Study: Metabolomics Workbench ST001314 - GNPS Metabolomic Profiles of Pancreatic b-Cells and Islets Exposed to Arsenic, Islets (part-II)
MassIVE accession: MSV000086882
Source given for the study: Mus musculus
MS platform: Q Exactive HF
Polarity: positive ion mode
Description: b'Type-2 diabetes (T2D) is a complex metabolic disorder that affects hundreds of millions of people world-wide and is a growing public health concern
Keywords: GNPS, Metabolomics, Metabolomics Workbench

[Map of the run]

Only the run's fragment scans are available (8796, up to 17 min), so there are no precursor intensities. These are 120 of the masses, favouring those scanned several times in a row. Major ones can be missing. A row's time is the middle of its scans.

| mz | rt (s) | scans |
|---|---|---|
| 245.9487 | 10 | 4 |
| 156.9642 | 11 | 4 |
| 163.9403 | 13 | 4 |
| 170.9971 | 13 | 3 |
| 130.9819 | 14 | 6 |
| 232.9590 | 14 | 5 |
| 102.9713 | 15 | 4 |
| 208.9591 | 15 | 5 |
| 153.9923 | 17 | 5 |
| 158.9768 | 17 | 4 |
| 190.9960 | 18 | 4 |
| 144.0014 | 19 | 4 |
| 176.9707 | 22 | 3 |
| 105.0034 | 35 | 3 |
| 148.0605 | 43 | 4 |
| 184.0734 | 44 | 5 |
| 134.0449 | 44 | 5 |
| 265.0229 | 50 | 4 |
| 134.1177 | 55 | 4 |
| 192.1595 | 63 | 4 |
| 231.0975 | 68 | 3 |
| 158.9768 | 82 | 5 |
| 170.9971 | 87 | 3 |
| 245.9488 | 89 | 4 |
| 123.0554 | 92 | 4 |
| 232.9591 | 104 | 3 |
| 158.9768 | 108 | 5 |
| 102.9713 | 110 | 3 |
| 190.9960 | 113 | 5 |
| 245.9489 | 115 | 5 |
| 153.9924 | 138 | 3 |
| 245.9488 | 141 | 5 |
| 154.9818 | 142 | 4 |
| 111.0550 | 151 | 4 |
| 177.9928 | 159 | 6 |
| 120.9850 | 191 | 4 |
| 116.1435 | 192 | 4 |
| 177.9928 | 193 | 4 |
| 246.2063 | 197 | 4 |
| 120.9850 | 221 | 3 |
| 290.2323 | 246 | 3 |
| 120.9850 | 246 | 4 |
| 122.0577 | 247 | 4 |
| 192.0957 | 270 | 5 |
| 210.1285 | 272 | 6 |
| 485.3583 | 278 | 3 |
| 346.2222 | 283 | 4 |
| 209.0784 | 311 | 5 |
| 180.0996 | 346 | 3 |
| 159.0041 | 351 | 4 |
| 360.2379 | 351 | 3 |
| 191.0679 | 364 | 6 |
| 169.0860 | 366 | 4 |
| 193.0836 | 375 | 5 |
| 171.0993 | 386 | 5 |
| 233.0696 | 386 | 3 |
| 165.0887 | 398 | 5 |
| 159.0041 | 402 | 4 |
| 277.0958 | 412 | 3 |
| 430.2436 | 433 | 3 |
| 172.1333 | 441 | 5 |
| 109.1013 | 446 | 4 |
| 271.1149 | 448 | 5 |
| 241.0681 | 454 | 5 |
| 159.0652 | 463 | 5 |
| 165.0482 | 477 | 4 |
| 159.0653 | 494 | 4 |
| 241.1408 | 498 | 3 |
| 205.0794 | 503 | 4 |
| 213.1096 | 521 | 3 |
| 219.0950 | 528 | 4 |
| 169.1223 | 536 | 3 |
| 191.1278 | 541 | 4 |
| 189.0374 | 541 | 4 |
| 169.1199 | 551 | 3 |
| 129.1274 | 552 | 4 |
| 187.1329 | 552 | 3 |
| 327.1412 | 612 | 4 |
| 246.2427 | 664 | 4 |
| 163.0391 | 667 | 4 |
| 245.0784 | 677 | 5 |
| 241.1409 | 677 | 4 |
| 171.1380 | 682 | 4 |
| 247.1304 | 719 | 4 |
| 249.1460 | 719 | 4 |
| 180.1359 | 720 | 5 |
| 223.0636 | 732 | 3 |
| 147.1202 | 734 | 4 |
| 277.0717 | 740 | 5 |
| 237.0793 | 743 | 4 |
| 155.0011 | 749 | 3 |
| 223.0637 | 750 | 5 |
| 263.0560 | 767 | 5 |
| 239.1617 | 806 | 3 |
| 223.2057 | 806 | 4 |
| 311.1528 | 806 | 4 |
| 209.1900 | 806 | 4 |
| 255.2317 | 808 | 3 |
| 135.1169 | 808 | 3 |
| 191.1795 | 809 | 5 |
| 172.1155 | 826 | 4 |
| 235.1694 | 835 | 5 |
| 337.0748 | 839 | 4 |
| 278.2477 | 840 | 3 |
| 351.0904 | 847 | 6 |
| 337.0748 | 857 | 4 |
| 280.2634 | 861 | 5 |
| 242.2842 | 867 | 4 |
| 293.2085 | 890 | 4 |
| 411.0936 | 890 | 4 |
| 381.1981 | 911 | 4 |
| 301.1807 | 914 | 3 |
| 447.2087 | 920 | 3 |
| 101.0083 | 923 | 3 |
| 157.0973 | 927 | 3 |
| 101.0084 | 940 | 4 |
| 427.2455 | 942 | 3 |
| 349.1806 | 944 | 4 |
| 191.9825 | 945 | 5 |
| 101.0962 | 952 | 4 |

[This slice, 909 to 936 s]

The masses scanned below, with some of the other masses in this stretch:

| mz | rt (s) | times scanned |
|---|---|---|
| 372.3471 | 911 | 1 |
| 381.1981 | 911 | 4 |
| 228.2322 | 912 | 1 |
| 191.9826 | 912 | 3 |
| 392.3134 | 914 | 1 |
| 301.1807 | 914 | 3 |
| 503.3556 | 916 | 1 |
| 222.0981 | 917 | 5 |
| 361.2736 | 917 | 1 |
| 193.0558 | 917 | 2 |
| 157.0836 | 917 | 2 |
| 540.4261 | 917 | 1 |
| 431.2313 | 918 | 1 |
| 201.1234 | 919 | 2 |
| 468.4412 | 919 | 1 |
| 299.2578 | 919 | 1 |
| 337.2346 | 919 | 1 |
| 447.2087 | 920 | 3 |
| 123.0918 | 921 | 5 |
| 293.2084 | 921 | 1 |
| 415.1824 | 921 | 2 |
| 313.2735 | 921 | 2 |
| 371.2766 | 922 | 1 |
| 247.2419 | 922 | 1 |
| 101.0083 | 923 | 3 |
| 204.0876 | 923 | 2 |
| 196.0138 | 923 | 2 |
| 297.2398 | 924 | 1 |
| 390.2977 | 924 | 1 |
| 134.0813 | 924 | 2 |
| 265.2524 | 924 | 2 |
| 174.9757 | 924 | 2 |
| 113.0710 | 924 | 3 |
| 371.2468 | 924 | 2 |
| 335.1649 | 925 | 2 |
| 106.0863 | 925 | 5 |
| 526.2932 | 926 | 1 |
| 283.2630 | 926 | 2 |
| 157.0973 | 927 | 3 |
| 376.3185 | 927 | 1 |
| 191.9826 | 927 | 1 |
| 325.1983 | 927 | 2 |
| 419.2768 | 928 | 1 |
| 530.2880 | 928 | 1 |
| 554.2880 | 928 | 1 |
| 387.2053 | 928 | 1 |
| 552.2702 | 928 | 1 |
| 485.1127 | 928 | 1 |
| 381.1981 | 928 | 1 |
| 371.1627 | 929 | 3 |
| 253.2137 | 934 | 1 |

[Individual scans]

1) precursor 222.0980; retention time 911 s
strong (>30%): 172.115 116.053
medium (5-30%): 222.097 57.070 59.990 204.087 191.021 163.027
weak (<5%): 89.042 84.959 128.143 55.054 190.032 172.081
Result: Tentatively hydroxy N,N-dibutylcarbamodithioate, CCCCN(CCCC)C(=S)SO (C9H19NOS2, [M+H]+). Confidence 0.59. Likely class: Organonitrogen compounds.
Peaks:
  57.070 C4H9+
  59.990 CH2NS+
  89.042 C4H9S+
  116.053 C5H10NS+
  128.143 C8H18N+ loss of CH2OS2
  172.115 C9H18NS+ loss of H2OS
  204.087 C9H18NS2+ loss of H2O
  222.097 C9H20NOS2+ precursor
Structure candidates for C9H19NOS2 [M+H]+, most likely first:
  hydroxy N,N-dibutylcarbamodithioate, CCCCN(CCCC)C(=S)SO: 59%
  something else: 41%

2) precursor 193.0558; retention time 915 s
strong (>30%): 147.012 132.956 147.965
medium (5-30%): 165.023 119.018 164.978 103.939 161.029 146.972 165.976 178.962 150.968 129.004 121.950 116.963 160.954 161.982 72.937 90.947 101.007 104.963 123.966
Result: Neutral losses: C2H4 to 165.023, CH4O to 161.029.

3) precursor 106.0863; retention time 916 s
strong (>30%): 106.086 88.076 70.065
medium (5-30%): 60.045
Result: C4H11NO2, seen as [M+H]+; assigned to Diethanolamine, OCCNCCO. Confidence 0.92.
Peaks:
  60.045 C2H6NO+ loss of C2H6O
  70.065 C4H8N+ loss of 2 H2O
  88.076 C4H10NO+ loss of H2O
  106.086 C4H12NO2+ precursor
Structure candidates for C4H11NO2 [M+H]+, most likely first:
  Diethanolamine, OCCNCCO: 92%
  something else: 8%

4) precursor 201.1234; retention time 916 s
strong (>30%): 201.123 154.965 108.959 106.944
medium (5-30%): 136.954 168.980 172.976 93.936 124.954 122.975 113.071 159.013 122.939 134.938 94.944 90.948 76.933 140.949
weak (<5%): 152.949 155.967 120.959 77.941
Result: Likely inorganic or metal-containing ion. Confidence 0.80.

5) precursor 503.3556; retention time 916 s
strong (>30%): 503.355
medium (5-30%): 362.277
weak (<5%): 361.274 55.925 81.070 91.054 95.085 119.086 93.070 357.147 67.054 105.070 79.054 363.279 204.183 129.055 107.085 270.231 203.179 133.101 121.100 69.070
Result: Not annotated.

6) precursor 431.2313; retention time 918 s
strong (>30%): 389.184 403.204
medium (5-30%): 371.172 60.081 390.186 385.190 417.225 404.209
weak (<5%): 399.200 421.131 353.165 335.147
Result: Neutral losses: C3H6 to 389.184, C2H6O to 385.190.

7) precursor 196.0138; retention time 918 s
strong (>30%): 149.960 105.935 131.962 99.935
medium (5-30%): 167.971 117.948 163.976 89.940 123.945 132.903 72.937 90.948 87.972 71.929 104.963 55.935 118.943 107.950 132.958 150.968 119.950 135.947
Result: Likely inorganic or metal-containing ion. Confidence 0.80.

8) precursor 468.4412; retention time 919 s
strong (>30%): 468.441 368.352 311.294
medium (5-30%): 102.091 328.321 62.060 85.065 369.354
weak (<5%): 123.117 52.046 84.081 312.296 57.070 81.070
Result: Likely CCCCCCCCCCCCCCCCCC(=O)OCCN1C(C)(C)CC(O)CC1(C)C or a close isomer (C29H57NO3, [M+H]+). Confidence 0.71.
Peaks:
  57.070 C4H9+
  62.060 C2H8NO+
  81.070 C6H9+
  84.081 C5H10N+
  85.065 C5H9O+
  102.091 C5H12NO+
  123.117 C9H15+
  311.294 C20H39O2+
  328.321 C20H42NO2+
  368.352 C23H46NO2+
  468.441 C29H58NO3+ precursor

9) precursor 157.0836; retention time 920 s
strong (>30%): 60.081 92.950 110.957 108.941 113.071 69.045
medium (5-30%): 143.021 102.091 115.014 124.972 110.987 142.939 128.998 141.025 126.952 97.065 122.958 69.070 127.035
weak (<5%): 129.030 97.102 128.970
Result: Not annotated.

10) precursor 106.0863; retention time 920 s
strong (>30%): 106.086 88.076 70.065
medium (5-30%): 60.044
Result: C4H11NO2, seen as [M+H]+; assigned to Diethanolamine, OCCNCCO. Confidence 0.92.
Peaks:
  60.044 C2H6NO+ loss of C2H6O
  70.065 C4H8N+ loss of 2 H2O
  88.076 C4H10NO+ loss of H2O
  106.086 C4H12NO2+ precursor
Structure candidates for C4H11NO2 [M+H]+, most likely first:
  Diethanolamine, OCCNCCO: 92%
  something else: 8%

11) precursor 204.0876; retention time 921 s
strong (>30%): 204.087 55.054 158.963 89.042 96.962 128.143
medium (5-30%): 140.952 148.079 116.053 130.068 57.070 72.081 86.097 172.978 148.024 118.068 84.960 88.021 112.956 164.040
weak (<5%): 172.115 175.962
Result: Composition C9H18NS2+; not identified further. Another ion of the same compound would help confirm this. Confidence 0.95.
Peaks:
  55.054 C4H7+
  57.070 C4H9+
  72.081 C4H10N+
  86.097 C5H12N+
  88.021 C3H6NS+
  89.042 C4H9S+
  116.053 C5H10NS+ loss of C4H8S
  118.068 C5H12NS+ loss of C4H6S
  128.143 C8H18N+ loss of CS2
  130.068 C6H12NS+ loss of C3H6S
  148.024 C5H10NS2+ loss of C4H8
  172.115 C9H18NS+ loss of S
  204.087 C9H18NS2+ precursor

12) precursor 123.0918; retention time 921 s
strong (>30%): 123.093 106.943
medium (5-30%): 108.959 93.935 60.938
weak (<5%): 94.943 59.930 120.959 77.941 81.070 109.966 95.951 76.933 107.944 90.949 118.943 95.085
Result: Best ion formula, uncertain: C7H11N2+. This spectrum alone may not be enough to confirm it.

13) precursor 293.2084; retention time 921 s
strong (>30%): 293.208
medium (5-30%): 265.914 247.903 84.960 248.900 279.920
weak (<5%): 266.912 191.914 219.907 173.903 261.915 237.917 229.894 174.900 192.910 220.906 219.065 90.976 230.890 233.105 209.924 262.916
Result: Likely inorganic or metal-containing ion. Confidence 0.80.

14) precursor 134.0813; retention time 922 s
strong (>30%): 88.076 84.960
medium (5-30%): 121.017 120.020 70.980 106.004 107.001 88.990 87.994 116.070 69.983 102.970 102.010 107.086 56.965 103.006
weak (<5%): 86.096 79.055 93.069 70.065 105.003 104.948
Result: Ion C5H12NO3+, likely [M+H]+ of C5H11NO3; structure open. Much of the strong signal is not assigned to this ion.

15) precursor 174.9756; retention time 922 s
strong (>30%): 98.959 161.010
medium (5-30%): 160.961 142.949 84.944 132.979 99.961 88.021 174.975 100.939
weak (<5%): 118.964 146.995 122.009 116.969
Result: Likely inorganic or metal-containing ion. Confidence 0.80.

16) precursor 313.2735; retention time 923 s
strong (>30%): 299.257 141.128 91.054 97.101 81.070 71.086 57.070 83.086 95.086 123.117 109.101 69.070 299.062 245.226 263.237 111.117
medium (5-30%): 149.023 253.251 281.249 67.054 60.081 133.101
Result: Ion C19H37O3+, likely [M+H]+ of C19H36O3; structure open. Confidence 0.90.
Peaks:
  57.070 C4H9+
  67.054 C5H7+
  69.070 C5H9+
  71.086 C5H11+
  81.070 C6H9+
  83.086 C6H11+
  91.054 C7H7+
  95.086 C7H11+
  97.101 C7H13+
  109.101 C8H13+
  111.117 C8H15+
  123.117 C9H15+
  133.101 C10H13+
  141.128 C9H17O+
  245.226 C18H29+
  263.237 C18H31O+
  299.257 C18H35O3+ loss of CH2

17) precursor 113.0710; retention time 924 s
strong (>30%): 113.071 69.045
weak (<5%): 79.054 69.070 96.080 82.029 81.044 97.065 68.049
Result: Composition C5H9N2O+; not identified further. May be an in-source fragment. Confidence 1.00.
Peaks:
  69.045 C3H5N2+ loss of C2H4O
  81.044 C4H5N2+ loss of CH4O
  82.029 C4H4NO+ loss of CH5N
  113.071 C5H9N2O+ precursor

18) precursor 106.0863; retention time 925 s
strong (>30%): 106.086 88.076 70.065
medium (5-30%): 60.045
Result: C4H11NO2, seen as [M+H]+; assigned to Diethanolamine, OCCNCCO. Confidence 0.92.
Peaks:
  60.045 C2H6NO+ loss of C2H6O
  70.065 C4H8N+ loss of 2 H2O
  88.076 C4H10NO+ loss of H2O
  106.086 C4H12NO2+ precursor
Structure candidates for C4H11NO2 [M+H]+, most likely first:
  Diethanolamine, OCCNCCO: 92%
  something else: 8%

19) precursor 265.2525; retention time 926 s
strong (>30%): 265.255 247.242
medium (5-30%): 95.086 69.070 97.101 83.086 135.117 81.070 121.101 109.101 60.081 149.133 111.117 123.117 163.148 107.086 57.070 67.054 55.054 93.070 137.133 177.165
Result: [M+H-H2O]+ of FA 18:1, C18H34O2; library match, given at the level the spectrum supports.
Peaks:
  55.054 C4H7+
  57.070 C4H9+
  67.054 C5H7+
  69.070 C5H9+
  81.070 C6H9+
  83.086 C6H11+
  93.070 C7H9+
  95.086 C7H11+
  97.101 C7H13+
  107.086 C8H11+
  109.101 C8H13+
  111.117 C8H15+
  121.101 C9H13+
  123.117 C9H15+
  135.117 C10H15+
  137.133 C10H17+
  149.133 C11H17+
  163.148 C12H19+
  247.242 C18H31+ loss of H2O
  265.255 C18H33O+ precursor

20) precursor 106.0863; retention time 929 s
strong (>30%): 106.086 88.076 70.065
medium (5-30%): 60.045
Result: C4H11NO2, seen as [M+H]+; assigned to Diethanolamine, OCCNCCO. Confidence 0.92. Likely class: Organonitrogen compounds.
Peaks:
  60.045 C2H6NO+ loss of C2H6O
  70.065 C4H8N+ loss of 2 H2O
  88.076 C4H10NO+ loss of H2O
  106.086 C4H12NO2+ precursor
Structure candidates for C4H11NO2 [M+H]+, most likely first:
  Diethanolamine, OCCNCCO: 92%
  something else: 8%

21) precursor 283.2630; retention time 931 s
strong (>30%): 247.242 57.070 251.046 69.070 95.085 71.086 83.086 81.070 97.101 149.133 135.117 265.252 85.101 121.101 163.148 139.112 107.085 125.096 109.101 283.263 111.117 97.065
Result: Appears at about the same time as scan 19, and together they fit one molecule, C18H34O2, as [M+H-H2O]+ there and [M+H]+ here. That would make the ion C18H35O2+.
Peaks:
  57.070 C4H9+
  69.070 C5H9+
  71.086 C5H11+
  81.070 C6H9+
  83.086 C6H11+
  85.101 C6H13+
  95.085 C7H11+
  97.065 C6H9O+
  97.101 C7H13+
  107.085 C8H11+
  109.101 C8H13+
  111.117 C8H15+
  121.101 C9H13+
  125.096 C8H13O+
  135.117 C10H15+
  139.112 C9H15O+
  149.133 C11H17+
  247.242 C18H31+ loss of 2 H2O
  265.252 C18H33O+ loss of H2O
  283.263 C18H35O2+ precursor

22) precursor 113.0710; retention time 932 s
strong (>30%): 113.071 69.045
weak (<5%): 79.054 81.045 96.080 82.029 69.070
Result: Composition C5H9N2O+; not identified further. May be an in-source fragment. Confidence 1.00.
Peaks:
  69.045 C3H5N2+ loss of C2H4O
  81.045 C4H5N2+ loss of CH4O
  82.029 C4H4NO+ loss of CH5N
  113.071 C5H9N2O+ precursor

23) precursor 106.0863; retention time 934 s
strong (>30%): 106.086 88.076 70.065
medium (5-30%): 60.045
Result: C4H11NO2, seen as [M+H]+; assigned to Diethanolamine, OCCNCCO. Confidence 0.92.
Peaks:
  60.045 C2H6NO+ loss of C2H6O
  70.065 C4H8N+ loss of 2 H2O
  88.076 C4H10NO+ loss of H2O
  106.086 C4H12NO2+ precursor
Structure candidates for C4H11NO2 [M+H]+, most likely first:
  Diethanolamine, OCCNCCO: 92%
  something else: 8%

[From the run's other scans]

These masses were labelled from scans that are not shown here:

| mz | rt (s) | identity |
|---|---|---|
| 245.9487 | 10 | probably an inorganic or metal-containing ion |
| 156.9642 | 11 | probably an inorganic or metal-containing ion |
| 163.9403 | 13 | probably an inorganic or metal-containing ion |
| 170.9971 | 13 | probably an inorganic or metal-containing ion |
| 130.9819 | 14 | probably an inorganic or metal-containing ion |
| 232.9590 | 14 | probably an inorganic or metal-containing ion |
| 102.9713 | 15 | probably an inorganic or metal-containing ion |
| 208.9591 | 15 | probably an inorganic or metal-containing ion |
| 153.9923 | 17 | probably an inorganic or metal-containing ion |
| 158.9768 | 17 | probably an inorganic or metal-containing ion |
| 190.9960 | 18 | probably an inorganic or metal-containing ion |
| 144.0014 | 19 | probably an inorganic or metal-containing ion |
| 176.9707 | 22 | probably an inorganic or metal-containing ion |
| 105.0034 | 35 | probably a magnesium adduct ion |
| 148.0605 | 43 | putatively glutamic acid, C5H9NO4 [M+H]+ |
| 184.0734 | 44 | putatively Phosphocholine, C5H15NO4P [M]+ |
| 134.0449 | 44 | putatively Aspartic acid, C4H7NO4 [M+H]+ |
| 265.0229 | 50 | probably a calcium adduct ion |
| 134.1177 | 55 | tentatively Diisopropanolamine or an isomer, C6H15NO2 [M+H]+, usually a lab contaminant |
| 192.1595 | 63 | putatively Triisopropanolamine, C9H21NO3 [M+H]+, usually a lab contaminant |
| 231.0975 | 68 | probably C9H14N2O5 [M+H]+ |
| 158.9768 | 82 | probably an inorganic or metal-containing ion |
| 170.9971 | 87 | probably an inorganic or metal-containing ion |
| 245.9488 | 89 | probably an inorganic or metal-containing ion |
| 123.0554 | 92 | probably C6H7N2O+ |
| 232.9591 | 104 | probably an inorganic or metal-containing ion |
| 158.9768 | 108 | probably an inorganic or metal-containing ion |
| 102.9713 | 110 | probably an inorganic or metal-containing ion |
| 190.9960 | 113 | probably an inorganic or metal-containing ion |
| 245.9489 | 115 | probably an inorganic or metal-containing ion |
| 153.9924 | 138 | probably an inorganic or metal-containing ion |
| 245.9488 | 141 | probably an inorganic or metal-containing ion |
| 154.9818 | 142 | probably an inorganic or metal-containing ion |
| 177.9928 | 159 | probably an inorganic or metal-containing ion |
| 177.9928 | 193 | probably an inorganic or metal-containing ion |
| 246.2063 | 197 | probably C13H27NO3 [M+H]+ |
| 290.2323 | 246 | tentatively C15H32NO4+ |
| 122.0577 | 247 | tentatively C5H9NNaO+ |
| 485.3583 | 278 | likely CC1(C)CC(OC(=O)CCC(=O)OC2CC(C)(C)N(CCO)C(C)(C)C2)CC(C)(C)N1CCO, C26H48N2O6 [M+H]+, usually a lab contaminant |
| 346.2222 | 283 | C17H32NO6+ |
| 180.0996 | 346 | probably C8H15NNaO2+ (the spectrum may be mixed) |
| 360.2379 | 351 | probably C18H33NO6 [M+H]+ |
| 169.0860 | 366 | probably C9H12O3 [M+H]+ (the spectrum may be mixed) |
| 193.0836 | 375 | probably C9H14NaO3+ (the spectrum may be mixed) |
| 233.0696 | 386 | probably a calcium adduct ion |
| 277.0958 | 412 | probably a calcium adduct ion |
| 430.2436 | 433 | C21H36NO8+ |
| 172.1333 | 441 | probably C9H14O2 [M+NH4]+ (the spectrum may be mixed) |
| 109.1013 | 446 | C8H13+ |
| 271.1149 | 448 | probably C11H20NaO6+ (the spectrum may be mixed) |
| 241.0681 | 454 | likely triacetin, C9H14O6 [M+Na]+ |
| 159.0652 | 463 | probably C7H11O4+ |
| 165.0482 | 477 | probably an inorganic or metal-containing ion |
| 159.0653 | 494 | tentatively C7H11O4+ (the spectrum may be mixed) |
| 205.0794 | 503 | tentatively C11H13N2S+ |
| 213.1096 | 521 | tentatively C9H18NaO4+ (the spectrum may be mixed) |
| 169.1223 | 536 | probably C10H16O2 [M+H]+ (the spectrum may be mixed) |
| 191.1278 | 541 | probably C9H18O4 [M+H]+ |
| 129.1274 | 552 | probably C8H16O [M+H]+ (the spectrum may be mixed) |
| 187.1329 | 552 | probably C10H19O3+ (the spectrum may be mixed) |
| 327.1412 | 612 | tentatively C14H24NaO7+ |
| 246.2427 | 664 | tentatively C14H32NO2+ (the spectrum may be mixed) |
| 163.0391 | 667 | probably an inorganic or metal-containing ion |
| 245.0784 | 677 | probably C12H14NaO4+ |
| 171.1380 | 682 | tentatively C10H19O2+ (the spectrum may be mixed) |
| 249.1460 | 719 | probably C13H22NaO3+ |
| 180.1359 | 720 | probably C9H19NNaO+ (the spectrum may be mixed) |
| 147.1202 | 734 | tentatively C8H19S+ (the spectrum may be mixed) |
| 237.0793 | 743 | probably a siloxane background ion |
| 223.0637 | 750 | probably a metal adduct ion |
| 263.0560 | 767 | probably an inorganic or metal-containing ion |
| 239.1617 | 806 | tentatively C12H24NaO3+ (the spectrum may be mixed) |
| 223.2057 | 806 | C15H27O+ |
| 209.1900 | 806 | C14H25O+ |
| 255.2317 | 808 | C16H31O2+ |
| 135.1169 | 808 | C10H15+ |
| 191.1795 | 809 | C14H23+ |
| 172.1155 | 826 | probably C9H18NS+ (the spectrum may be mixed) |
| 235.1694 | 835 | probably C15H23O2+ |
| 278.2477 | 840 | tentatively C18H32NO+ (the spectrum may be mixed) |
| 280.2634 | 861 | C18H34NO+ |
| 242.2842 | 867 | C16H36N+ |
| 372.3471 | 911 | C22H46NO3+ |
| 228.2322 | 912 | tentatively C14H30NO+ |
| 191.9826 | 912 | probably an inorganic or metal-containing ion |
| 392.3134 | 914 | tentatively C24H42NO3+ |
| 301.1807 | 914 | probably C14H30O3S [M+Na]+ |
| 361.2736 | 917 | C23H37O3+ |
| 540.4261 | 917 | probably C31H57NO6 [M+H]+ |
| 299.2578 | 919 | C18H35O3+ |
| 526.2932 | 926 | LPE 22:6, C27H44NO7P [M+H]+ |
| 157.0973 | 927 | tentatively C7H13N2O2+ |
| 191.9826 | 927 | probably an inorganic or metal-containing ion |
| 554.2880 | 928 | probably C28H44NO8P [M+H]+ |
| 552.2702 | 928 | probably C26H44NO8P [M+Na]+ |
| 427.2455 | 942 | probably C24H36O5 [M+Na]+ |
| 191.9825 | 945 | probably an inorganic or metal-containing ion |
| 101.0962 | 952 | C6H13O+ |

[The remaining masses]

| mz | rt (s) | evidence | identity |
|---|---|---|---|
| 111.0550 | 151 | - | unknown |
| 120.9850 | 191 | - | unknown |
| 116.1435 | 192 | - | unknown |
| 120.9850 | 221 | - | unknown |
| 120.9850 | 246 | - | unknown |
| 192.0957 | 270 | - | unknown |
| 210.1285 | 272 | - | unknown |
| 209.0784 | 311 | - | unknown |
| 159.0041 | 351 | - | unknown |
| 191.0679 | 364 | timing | probably [M+Na]+ of the molecule that gives 169.0860 (C9H12O3) |
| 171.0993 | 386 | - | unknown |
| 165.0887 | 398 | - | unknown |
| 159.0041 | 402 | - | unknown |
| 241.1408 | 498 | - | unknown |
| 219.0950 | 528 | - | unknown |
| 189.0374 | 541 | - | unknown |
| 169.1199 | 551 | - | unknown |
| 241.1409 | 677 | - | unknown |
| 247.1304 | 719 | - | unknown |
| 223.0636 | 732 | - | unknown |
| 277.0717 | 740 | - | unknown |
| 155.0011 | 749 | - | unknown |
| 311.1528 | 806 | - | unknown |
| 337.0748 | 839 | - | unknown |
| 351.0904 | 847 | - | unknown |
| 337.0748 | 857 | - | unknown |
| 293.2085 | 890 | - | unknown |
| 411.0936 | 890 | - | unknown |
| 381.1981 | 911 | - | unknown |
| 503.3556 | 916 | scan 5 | unknown |
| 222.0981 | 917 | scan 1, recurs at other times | tentatively hydroxy N,N-dibutylcarbamodithioate, C9H19NOS2 [M+H]+, usually a lab contaminant (perhaps background, or a peak's tail) |
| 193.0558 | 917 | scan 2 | unknown |
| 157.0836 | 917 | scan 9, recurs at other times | unknown (perhaps background, or a peak's tail) |
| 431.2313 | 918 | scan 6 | unknown |
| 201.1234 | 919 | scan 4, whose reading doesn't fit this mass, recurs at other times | unknown (perhaps background, or a peak's tail) |
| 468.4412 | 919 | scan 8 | likely CCCCCCCCCCCCCCCCCC(=O)OCCN1C(C)(C)CC(O)CC1(C)C or an isomer, C29H57NO3 [M+H]+, usually a lab contaminant |
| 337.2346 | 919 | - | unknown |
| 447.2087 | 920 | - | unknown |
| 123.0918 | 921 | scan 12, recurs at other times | tentatively C7H11N2+ (perhaps background, or a peak's tail) |
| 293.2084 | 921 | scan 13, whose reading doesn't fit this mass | unknown |
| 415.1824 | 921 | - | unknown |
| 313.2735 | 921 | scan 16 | probably C19H36O3 [M+H]+ |
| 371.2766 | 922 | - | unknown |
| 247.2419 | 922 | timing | probably [M+H-2H2O]+ of the molecule that gives 265.2524 (putatively FA 18:1) |
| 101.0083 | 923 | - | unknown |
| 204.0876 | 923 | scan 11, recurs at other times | probably C9H18NS2+ (perhaps background, or a peak's tail) |
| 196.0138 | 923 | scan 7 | probably an inorganic or metal-containing ion |
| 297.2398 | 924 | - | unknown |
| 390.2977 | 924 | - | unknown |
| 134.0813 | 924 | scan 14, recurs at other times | probably C5H11NO3 [M+H]+ (the spectrum may be mixed) (perhaps background, or a peak's tail) |
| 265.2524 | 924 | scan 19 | putatively FA 18:1, C18H34O2 [M+H-H2O]+ |
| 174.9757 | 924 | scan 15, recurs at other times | probably an inorganic or metal-containing ion (perhaps background, or a peak's tail) |
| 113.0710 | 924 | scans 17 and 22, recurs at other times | C5H9N2O+ (perhaps background, or a peak's tail) |
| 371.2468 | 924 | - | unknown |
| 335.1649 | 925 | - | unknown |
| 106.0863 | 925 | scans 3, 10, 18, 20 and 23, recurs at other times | Diethanolamine, C4H11NO2 [M+H]+, usually a lab contaminant (perhaps background, or a peak's tail) |
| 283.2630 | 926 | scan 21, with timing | probably [M+H]+ of the molecule that gives 265.2524 (putatively FA 18:1) |
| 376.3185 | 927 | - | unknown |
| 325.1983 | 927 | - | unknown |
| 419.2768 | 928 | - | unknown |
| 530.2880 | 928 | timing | probably [M+H]+ of the molecule that gives 552.2702 (C26H44NO8P) |
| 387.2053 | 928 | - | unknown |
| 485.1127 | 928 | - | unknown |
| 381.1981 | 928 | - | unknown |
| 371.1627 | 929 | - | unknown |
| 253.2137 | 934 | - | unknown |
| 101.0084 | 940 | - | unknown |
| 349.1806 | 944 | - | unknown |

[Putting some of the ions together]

- At 366 s, 2 masses probably come from one molecule, C9H12O3: 169.0860 [M+H]+ and 191.0679 [M+Na]+.
- At 924 s, 3 masses probably come from one molecule, putatively FA 18:1 (C18H34O2): 265.2524 [M+H-H2O]+, 283.2630 [M+H]+ and 247.2419 [M+H-2H2O]+.
- At 928 s, 2 masses probably come from one molecule, C26H44NO8P: 552.2702 [M+Na]+ and 530.2880 [M+H]+.